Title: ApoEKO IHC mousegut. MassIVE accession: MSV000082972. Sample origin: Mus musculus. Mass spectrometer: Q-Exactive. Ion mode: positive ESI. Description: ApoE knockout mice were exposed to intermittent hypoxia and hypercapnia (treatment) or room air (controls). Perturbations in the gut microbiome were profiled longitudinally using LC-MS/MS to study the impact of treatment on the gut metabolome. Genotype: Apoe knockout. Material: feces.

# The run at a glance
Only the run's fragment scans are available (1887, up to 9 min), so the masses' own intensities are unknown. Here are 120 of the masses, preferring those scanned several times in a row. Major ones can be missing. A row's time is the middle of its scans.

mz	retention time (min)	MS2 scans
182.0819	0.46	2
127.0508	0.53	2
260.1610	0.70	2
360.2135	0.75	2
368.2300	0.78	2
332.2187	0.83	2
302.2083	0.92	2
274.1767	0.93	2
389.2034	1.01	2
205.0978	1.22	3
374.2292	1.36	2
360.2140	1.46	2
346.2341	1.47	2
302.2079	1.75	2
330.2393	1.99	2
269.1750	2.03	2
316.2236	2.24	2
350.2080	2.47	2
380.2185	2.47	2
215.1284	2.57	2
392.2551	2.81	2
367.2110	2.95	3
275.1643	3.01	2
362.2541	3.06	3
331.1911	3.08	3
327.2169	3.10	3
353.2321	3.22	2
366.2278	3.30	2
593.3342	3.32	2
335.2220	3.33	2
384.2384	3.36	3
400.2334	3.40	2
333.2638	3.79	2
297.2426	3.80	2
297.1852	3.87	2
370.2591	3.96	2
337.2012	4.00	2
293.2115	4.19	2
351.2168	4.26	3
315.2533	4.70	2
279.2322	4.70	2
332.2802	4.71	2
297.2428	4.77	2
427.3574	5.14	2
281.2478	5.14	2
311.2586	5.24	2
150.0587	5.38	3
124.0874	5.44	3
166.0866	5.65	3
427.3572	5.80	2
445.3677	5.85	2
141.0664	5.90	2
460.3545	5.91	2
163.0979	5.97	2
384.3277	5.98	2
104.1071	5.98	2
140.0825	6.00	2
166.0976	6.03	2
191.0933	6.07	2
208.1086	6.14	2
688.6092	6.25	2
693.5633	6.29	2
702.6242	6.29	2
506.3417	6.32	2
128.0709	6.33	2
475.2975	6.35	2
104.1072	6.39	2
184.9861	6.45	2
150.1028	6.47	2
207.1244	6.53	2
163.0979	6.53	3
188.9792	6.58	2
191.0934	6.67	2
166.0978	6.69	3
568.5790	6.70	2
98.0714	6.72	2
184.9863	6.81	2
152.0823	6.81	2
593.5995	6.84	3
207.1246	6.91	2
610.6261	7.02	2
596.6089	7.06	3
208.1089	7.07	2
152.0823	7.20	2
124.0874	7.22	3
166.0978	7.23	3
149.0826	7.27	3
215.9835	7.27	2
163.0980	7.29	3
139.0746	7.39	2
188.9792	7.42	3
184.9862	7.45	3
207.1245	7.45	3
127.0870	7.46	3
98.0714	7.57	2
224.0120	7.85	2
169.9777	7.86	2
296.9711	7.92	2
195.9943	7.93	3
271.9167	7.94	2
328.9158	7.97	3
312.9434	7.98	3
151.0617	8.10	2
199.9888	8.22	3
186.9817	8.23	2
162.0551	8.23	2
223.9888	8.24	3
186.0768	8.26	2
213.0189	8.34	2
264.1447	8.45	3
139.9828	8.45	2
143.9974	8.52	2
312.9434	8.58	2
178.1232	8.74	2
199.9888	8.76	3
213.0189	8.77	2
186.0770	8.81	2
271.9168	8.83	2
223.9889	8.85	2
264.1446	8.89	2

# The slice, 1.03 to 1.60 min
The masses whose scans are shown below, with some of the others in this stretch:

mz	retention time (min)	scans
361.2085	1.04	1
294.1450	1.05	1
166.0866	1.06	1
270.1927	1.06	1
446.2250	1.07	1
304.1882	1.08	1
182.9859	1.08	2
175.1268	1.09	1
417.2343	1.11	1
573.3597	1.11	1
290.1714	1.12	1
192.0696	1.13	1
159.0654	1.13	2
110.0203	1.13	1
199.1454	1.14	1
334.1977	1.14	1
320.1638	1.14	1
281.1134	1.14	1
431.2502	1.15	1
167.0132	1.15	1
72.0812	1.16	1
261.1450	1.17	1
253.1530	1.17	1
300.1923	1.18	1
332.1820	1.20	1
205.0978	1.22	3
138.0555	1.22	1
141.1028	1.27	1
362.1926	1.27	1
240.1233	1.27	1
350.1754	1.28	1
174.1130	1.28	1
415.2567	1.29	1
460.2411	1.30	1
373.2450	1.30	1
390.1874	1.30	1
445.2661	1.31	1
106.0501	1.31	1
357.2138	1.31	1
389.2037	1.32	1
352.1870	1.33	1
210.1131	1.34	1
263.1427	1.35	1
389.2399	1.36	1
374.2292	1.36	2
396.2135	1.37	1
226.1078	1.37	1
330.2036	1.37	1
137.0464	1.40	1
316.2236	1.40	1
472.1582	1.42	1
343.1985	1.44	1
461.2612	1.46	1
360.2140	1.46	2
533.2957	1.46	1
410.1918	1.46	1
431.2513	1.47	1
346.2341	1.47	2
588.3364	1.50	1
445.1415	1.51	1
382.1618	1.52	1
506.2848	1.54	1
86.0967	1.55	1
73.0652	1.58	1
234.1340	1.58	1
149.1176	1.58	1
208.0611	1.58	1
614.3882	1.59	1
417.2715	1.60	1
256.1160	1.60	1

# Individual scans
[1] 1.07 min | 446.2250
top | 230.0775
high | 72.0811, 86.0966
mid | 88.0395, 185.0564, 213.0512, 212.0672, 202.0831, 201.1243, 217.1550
Peaks explained: 230.0775 C8H12N3O5+, 72.0811 C4H10N+. Ion C18H32N5O8+, likely [M+H]+ of C18H31N5O8; structure open. Confidence 0.97. Class: Polypeptides.

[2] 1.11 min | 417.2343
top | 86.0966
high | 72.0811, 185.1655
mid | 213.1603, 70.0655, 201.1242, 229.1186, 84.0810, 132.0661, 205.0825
Ion C18H33N4O7+, likely [M+H]+ of C18H32N4O7; structure open. Confidence 0.90.

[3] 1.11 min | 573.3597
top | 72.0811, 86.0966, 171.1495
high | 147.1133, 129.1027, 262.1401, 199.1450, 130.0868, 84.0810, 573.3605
Tentative composition C26H49N6O8+. Confidence 0.56.

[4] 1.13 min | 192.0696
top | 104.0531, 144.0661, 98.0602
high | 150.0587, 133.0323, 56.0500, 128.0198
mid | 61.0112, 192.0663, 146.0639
Assigned ions: 150.0587 C5H12NO2S+, 144.0661 C6H10NO3+, 133.0323 C5H9O2S+, 104.0531 C4H10NS+, 98.0602 C5H8NO+, 56.0500 C3H6N+. Level 3: C7H13NO3S | [M+H]+ | N-acetyl-dl-methionine or isomer | CSCCC(NC(C)=O)C(=O)O Could also be CCCC(=O)NC(CS)C(=O)O.

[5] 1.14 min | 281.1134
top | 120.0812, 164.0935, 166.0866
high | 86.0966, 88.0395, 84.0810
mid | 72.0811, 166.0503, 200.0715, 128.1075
[M+H]+ of C13H16N2O5; probably Asp-Phe, NC(CC(=O)O)C(=O)NC(Cc1ccccc1)C(=O)O or a near isomer. Confidence 0.75. Class: Carboxylic acids and derivatives.

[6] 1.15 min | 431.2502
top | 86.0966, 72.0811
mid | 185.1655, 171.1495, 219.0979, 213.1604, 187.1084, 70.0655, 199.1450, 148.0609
Fragments: 185.1655 C10H21N2O+, 86.0966 C5H12N+, 72.0811 C4H10N+. Ion C19H35N4O7+, likely [M+H]+ of C19H34N4O7; structure open. Confidence 0.97. Class: Polypeptides.

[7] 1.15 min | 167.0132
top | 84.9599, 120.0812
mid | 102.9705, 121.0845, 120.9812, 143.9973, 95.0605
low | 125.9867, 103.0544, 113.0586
Probably not a sample metabolite as such: calcium adduct ion, CaC5H7N2O2+. Confidence 0.86.

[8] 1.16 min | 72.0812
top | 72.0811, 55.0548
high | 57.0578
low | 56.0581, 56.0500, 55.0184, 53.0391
Losses from the precursor: NH3 to 55.0548. Tentative composition C4H10N+. Confidence 0.87.

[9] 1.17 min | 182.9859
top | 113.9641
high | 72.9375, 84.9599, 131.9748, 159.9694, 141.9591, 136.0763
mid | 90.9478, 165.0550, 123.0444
Reads as inorganic or metal-containing ion. Confidence 0.80.

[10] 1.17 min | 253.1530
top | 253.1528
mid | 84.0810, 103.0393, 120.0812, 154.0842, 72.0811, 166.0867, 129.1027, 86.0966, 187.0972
Ion C11H22N2NaO3+, likely [M+Na]+ of C11H22N2O3; structure open. Confidence 0.90. Class: Carboxylic acids and derivatives. A better scan would help confirm this.

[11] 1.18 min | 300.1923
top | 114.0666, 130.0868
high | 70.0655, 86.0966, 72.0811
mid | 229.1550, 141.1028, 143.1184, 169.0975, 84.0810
Peaks explained: 130.0868 C6H12NO2+, 114.0666 C4H8N3O+, 70.0655 C4H8N+. Ion C14H26N3O4+, likely [M+H]+ of C14H25N3O4; structure open. Confidence 0.98.
Candidates for C14H25N3O4 [M+H]+, with the chance of each: Ala-Ile-Pro, CCC(C)C(NC(=O)C(C)N)C(=O)N1CCCC1C(=O)O (0.14); not listed (0.86)

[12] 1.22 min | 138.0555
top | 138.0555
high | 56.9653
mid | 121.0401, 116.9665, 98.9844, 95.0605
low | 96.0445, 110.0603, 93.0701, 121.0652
Losses from the precursor: C2H2O to 96.0445. Assigned product ions: 110.0603 C6H8NO+, 96.0445 C5H6NO+. Composition C7H8NO2+; not identified further.

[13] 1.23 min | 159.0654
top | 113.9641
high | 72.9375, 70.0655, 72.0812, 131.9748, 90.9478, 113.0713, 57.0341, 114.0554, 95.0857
Small ions: 114.0554 C5H8NO2+, 113.0713 C5H9N2O+, 57.0341 C3H5O+.

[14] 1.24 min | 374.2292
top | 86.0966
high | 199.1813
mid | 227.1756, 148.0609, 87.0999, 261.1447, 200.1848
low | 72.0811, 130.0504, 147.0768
Assigned product ions: 261.1447 C11H21N2O5+, 227.1756 C12H23N2O2+, 199.1813 C11H23N2O+, 148.0609 C5H10NO4+, 86.0966 C5H12N+. Tentatively Ile-Ile-Glu, CCC(C)C(N)C(=O)NC(C(=O)NC(CCC(=O)O)C(=O)O)C(C)CC or a related isomer (C17H31N3O6, [M+H]+). Confidence 0.51.
Candidates for C17H31N3O6 [M+H]+, with the chance of each: Ile-Ile-Glu, CCC(C)C(N)C(=O)NC(C(=O)NC(CCC(=O)O)C(=O)O)C(C)CC (0.17); Leu-Leu-Glu, CC(C)CC(N)C(=O)NC(CC(C)C)C(=O)NC(CCC(=O)O)C(=O)O (0.10); Ile-Leu-Glu, CCC(C)C(N)C(=O)NC(CC(C)C)C(=O)NC(CCC(=O)O)C(=O)O (0.07); Leu-Ile-Glu, CCC(C)C(NC(=O)C(N)CC(C)C)C(=O)NC(CCC(=O)O)C(=O)O (0.05); not listed (0.61)

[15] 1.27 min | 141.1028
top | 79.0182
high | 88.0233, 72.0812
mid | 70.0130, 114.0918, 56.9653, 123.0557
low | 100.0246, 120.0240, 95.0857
Ion C7H13N2O+, likely [M+H]+ of C7H12N2O; structure open. Some main peaks are unassigned, so the spectrum may be mixed.

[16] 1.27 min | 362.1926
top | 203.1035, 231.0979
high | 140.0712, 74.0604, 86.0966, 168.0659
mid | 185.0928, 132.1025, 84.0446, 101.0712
Peaks explained: 231.0979 C9H15N2O5+, 203.1035 C8H15N2O4+, 140.0712 C7H10NO2+. Ion C15H28N3O7+, likely [M+H]+ of C15H27N3O7; structure open. Confidence 0.99. Class: Polypeptides.
Candidates for C15H27N3O7 [M+H]+, with the chance of each: Thr-Glu-Leu, CC(C)CC(NC(=O)C(CCC(=O)O)NC(=O)C(N)C(C)O)C(=O)O (0.25); Thr-Glu-Ile, CCC(C)C(NC(=O)C(CCC(=O)O)NC(=O)C(N)C(C)O)C(=O)O (0.09); not listed (0.66)

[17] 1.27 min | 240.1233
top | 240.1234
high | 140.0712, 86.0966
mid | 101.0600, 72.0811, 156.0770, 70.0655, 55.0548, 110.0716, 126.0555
Assigned product ions: 140.0712 C7H10NO2+, 101.0600 C5H9O2+, 86.0966 C5H12N+. Ion C12H18NO4+, likely [M+H]+ of C12H17NO4; structure open. Confidence 0.81.

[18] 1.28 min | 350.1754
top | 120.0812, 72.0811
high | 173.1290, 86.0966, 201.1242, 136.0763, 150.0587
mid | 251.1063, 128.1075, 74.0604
Tentatively Val-Thr-Met, CSCCC(NC(=O)C(NC(=O)C(N)C(C)C)C(C)O)C(=O)O or a related isomer (C14H27N3O5S, [M+H]+). Confidence 0.52.
Candidates for C14H27N3O5S [M+H]+, with the chance of each: Val-Thr-Met, CSCCC(NC(=O)C(NC(=O)C(N)C(C)C)C(C)O)C(=O)O (0.39); not listed (0.61)

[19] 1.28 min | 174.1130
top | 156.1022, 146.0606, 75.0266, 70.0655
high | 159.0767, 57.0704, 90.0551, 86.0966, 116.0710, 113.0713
Losses from the precursor: H2O to 156.1022. Ion C8H16NO3+, likely [M+H]+ of C8H15NO3; structure open.

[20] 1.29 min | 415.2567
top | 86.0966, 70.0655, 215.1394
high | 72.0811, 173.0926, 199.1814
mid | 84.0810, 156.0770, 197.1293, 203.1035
Ion C19H35N4O6+, likely [M+H]+ of C19H34N4O6; structure open. Confidence 0.90. Class: Polypeptides.
Candidates for C19H34N4O6 [M+H]+, with the chance of each: CCC(C)C(NC(=O)C(N)CO)C(=O)N1CCCC1C(=O)NC(C(=O)O)C(C)C (in silico) (0.08); CC(C)CC(NC(=O)C(N)CO)C(=O)N1CCCC1C(=O)NC(C(=O)O)C(C)C (in silico) (0.04); not listed (0.88)

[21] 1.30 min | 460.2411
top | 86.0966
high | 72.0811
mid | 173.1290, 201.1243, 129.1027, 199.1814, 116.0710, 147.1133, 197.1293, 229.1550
Fragments: 86.0966 C5H12N+, 72.0811 C4H10N+. Ion C19H34N5O8+, likely [M+H]+ of C19H33N5O8; structure open. Confidence 0.84.

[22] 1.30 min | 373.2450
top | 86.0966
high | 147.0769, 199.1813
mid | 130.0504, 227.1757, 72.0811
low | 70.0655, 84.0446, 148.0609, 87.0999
Tentatively Ile-Ile-Gln, CCC(C)C(N)C(=O)NC(C(=O)NC(CCC(N)=O)C(=O)O)C(C)CC or a related isomer (C17H32N4O5, [M+H]+). Confidence 0.52. Class: Polypeptides.
Candidates for C17H32N4O5 [M+H]+, with the chance of each: Ile-Ile-Gln, CCC(C)C(N)C(=O)NC(C(=O)NC(CCC(N)=O)C(=O)O)C(C)CC (0.12); Ile-Leu-Gln, CCC(C)C(N)C(=O)NC(CC(C)C)C(=O)NC(CCC(N)=O)C(=O)O (0.04); Leu-Leu-Gln, CC(C)CC(N)C(=O)NC(CC(C)C)C(=O)NC(CCC(N)=O)C(=O)O (0.03); not listed (0.81)

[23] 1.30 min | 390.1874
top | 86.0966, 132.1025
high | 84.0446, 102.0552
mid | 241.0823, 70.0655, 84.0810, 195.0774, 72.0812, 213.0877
Tentatively Glu-Glu-Ile, CCC(C)C(NC(=O)C(CCC(=O)O)NC(=O)C(N)CCC(=O)O)C(=O)O or a related isomer (C16H27N3O8, [M+H]+). Confidence 0.51.
Candidates for C16H27N3O8 [M+H]+, with the chance of each: Glu-Glu-Ile, CCC(C)C(NC(=O)C(CCC(=O)O)NC(=O)C(N)CCC(=O)O)C(=O)O (0.11); Glu-Glu-Leu, CC(C)CC(NC(=O)C(CCC(=O)O)NC(=O)C(N)CCC(=O)O)C(=O)O (0.08); not listed (0.81)

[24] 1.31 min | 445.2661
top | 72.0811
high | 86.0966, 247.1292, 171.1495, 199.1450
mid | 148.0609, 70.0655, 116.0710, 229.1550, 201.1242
Peaks explained: 247.1292 C10H19N2O5+, 86.0966 C5H12N+, 72.0811 C4H10N+. Ion C20H37N4O7+, likely [M+H]+ of C20H36N4O7; structure open. Confidence 0.96.

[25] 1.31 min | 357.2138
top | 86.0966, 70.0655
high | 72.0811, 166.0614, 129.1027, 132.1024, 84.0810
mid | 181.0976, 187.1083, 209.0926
Ion C16H29N4O5+, likely [M+H]+ of C16H28N4O5; structure open. Confidence 0.95.

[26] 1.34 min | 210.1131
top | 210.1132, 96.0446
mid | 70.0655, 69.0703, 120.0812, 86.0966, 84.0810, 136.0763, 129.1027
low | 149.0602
Tentative composition C11H16NO3+. Confidence 0.78.

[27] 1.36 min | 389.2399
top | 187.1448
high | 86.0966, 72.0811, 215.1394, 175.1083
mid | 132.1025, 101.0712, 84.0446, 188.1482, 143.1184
Fragments: 187.1448 C9H19N2O2+, 86.0966 C5H12N+, 72.0811 C4H10N+. Ion C17H33N4O6+, likely [M+H]+ of C17H32N4O6; structure open. Confidence 0.94.

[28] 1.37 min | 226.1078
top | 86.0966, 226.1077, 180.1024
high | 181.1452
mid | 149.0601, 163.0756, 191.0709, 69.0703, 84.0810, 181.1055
Assigned ions: 180.1024 C10H14NO2+, 163.0756 C10H11O2+, 149.0601 C9H9O2+, 86.0966 C5H12N+. Composition C11H16NO4+; not identified further. Confidence 1.00.

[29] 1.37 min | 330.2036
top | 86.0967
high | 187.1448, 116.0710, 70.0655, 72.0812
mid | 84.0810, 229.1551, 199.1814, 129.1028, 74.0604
Ion C15H28N3O5+, likely [M+H]+ of C15H27N3O5; structure open. Confidence 0.96. Class: Carboxylic acids and derivatives.
Candidates for C15H27N3O5 [M+H]+, with the chance of each: Thr-Ile-Pro, CCC(C)C(NC(=O)C(N)C(C)O)C(=O)N1CCCC1C(=O)O (0.18); Thr-Pro-Ile, CCC(C)C(NC(=O)C1CCCN1C(=O)C(N)C(C)O)C(=O)O (0.04); not listed (0.78)

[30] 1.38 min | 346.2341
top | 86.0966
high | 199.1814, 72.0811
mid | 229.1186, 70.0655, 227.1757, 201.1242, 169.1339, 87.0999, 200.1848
Tentatively Leu-Leu-Thr, CC(C)CC(N)C(=O)NC(CC(C)C)C(=O)NC(C(=O)O)C(C)O or a related isomer (C16H31N3O5, [M+H]+). Confidence 0.50.

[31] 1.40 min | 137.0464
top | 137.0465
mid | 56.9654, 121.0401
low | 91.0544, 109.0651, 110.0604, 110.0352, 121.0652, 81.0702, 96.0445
Losses from the precursor: HCN to 110.0352. Tentative composition C5H5N4O+.

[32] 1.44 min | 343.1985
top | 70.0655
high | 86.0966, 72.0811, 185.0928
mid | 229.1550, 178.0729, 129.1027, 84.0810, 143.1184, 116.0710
Ion C15H27N4O5+, likely [M+H]+ of C15H26N4O5; structure open. Confidence 0.95.

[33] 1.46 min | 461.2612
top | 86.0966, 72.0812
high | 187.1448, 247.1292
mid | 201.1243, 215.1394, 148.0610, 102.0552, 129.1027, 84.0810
Ion C20H37N4O8+, likely [M+H]+ of C20H36N4O8; structure open. Confidence 0.95. Class: Polypeptides.

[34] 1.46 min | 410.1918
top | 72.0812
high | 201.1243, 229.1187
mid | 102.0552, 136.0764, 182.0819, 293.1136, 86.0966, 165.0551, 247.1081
Assigned product ions: 229.1187 C10H17N2O4+, 201.1243 C9H17N2O3+, 102.0552 C4H8NO2+, 72.0812 C4H10N+. Ion C19H28N3O7+, likely [M+H]+ of C19H27N3O7; structure open. Confidence 0.99.
Candidates for C19H27N3O7 [M+H]+, with the chance of each: Val-Glu-Tyr, CC(C)C(N)C(=O)NC(CCC(=O)O)C(=O)NC(Cc1ccc(O)cc1)C(=O)O (0.15); Glu-Val-Tyr, CC(C)C(NC(=O)C(N)CCC(=O)O)C(=O)NC(Cc1ccc(O)cc1)C(=O)O (0.09); not listed (0.76)

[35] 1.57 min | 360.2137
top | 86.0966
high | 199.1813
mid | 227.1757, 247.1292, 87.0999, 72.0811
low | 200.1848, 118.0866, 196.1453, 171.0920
Ion C16H30N3O6+, likely [M+H]+ of C16H29N3O6; structure open. Confidence 0.98.
Candidates for C16H29N3O6 [M+H]+, with the chance of each: Ile-Ile-Asp, CCC(C)C(N)C(=O)NC(C(=O)NC(CC(=O)O)C(=O)O)C(C)CC (0.11); Ile-Leu-Asp, CCC(C)C(N)C(=O)NC(CC(C)C)C(=O)NC(CC(=O)O)C(=O)O (0.09); Leu-Ile-Asp, CCC(C)C(NC(=O)C(N)CC(C)C)C(=O)NC(CC(=O)O)C(=O)O (0.08); Leu-Leu-Asp, CC(C)CC(N)C(=O)NC(CC(C)C)C(=O)NC(CC(=O)O)C(=O)O (0.06); not listed (0.66)

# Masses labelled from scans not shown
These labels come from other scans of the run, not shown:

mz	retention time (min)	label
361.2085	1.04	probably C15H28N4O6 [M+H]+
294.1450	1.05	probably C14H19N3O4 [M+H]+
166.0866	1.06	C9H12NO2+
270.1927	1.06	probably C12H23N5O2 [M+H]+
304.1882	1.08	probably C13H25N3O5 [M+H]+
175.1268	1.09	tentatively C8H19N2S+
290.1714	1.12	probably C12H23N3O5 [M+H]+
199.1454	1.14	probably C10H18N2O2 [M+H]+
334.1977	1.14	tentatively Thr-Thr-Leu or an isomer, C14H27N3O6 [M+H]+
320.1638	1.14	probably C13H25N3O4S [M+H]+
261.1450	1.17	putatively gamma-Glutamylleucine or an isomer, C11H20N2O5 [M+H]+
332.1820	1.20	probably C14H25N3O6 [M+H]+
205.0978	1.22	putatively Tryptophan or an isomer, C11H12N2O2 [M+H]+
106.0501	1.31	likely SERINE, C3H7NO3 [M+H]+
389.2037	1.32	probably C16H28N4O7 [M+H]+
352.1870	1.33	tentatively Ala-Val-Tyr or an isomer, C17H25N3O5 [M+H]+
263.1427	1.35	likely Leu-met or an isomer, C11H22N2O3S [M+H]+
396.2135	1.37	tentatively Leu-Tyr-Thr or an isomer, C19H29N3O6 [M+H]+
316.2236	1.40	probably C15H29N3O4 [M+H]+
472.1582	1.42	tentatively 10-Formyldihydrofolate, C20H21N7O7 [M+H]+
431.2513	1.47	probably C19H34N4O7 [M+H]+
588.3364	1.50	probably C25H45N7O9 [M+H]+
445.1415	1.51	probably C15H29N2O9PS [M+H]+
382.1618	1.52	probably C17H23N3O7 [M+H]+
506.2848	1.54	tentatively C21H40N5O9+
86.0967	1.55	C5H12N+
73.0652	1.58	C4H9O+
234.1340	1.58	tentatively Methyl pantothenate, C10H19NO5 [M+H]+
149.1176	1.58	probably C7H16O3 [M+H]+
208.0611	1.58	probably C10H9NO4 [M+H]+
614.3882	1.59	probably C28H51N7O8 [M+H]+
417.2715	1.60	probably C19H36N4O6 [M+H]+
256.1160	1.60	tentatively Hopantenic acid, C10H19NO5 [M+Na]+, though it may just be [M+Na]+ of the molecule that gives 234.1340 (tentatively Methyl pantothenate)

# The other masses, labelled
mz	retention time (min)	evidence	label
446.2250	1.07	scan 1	probably C18H31N5O8 [M+H]+
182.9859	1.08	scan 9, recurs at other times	probably an inorganic or metal-containing ion (perhaps background, or a peak's tail)
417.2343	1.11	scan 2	probably C18H32N4O7 [M+H]+
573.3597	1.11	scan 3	tentatively C26H49N6O8+
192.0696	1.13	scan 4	tentatively N-acetyl-dl-methionine or an isomer, C7H13NO3S [M+H]+
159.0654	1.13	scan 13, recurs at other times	not assigned (perhaps background, or a peak's tail)
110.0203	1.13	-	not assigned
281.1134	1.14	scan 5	likely Asp-Phe or an isomer, C13H16N2O5 [M+H]+
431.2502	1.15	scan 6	probably C19H34N4O7 [M+H]+
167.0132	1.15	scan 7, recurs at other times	probably a calcium adduct ion (perhaps background, or a peak's tail)
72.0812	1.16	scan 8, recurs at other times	tentatively C4H10N+ (perhaps background, or a peak's tail)
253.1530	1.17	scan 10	probably C11H22N2O3 [M+Na]+
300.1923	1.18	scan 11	probably C14H25N3O4 [M+H]+
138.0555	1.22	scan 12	probably C7H8NO2+
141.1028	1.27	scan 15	probably C7H12N2O [M+H]+ (the spectrum may be mixed)
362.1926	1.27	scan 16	probably C15H27N3O7 [M+H]+
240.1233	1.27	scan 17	probably C12H17NO4 [M+H]+
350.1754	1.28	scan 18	tentatively Val-Thr-Met or an isomer, C14H27N3O5S [M+H]+
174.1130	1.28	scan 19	probably C8H15NO3 [M+H]+
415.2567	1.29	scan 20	probably C19H34N4O6 [M+H]+
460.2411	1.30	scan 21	probably C19H33N5O8 [M+H]+
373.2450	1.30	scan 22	tentatively Ile-Ile-Gln or an isomer, C17H32N4O5 [M+H]+
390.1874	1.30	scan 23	tentatively Glu-Glu-Ile or an isomer, C16H27N3O8 [M+H]+
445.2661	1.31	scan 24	probably C20H36N4O7 [M+H]+
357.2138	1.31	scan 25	probably C16H28N4O5 [M+H]+
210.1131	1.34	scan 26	tentatively C11H16NO3+
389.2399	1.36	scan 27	probably C17H32N4O6 [M+H]+
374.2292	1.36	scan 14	tentatively Ile-Ile-Glu or an isomer, C17H31N3O6 [M+H]+
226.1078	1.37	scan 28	C11H16NO4+
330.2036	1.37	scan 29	probably C15H27N3O5 [M+H]+
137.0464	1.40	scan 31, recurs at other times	tentatively C5H5N4O+ (perhaps background, or a peak's tail)
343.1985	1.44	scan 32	probably C15H26N4O5 [M+H]+
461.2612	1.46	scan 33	probably C20H36N4O8 [M+H]+
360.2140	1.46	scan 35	probably C16H29N3O6 [M+H]+
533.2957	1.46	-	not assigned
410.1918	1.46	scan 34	probably C19H27N3O7 [M+H]+
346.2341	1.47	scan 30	tentatively Leu-Leu-Thr or an isomer, C16H31N3O5 [M+H]+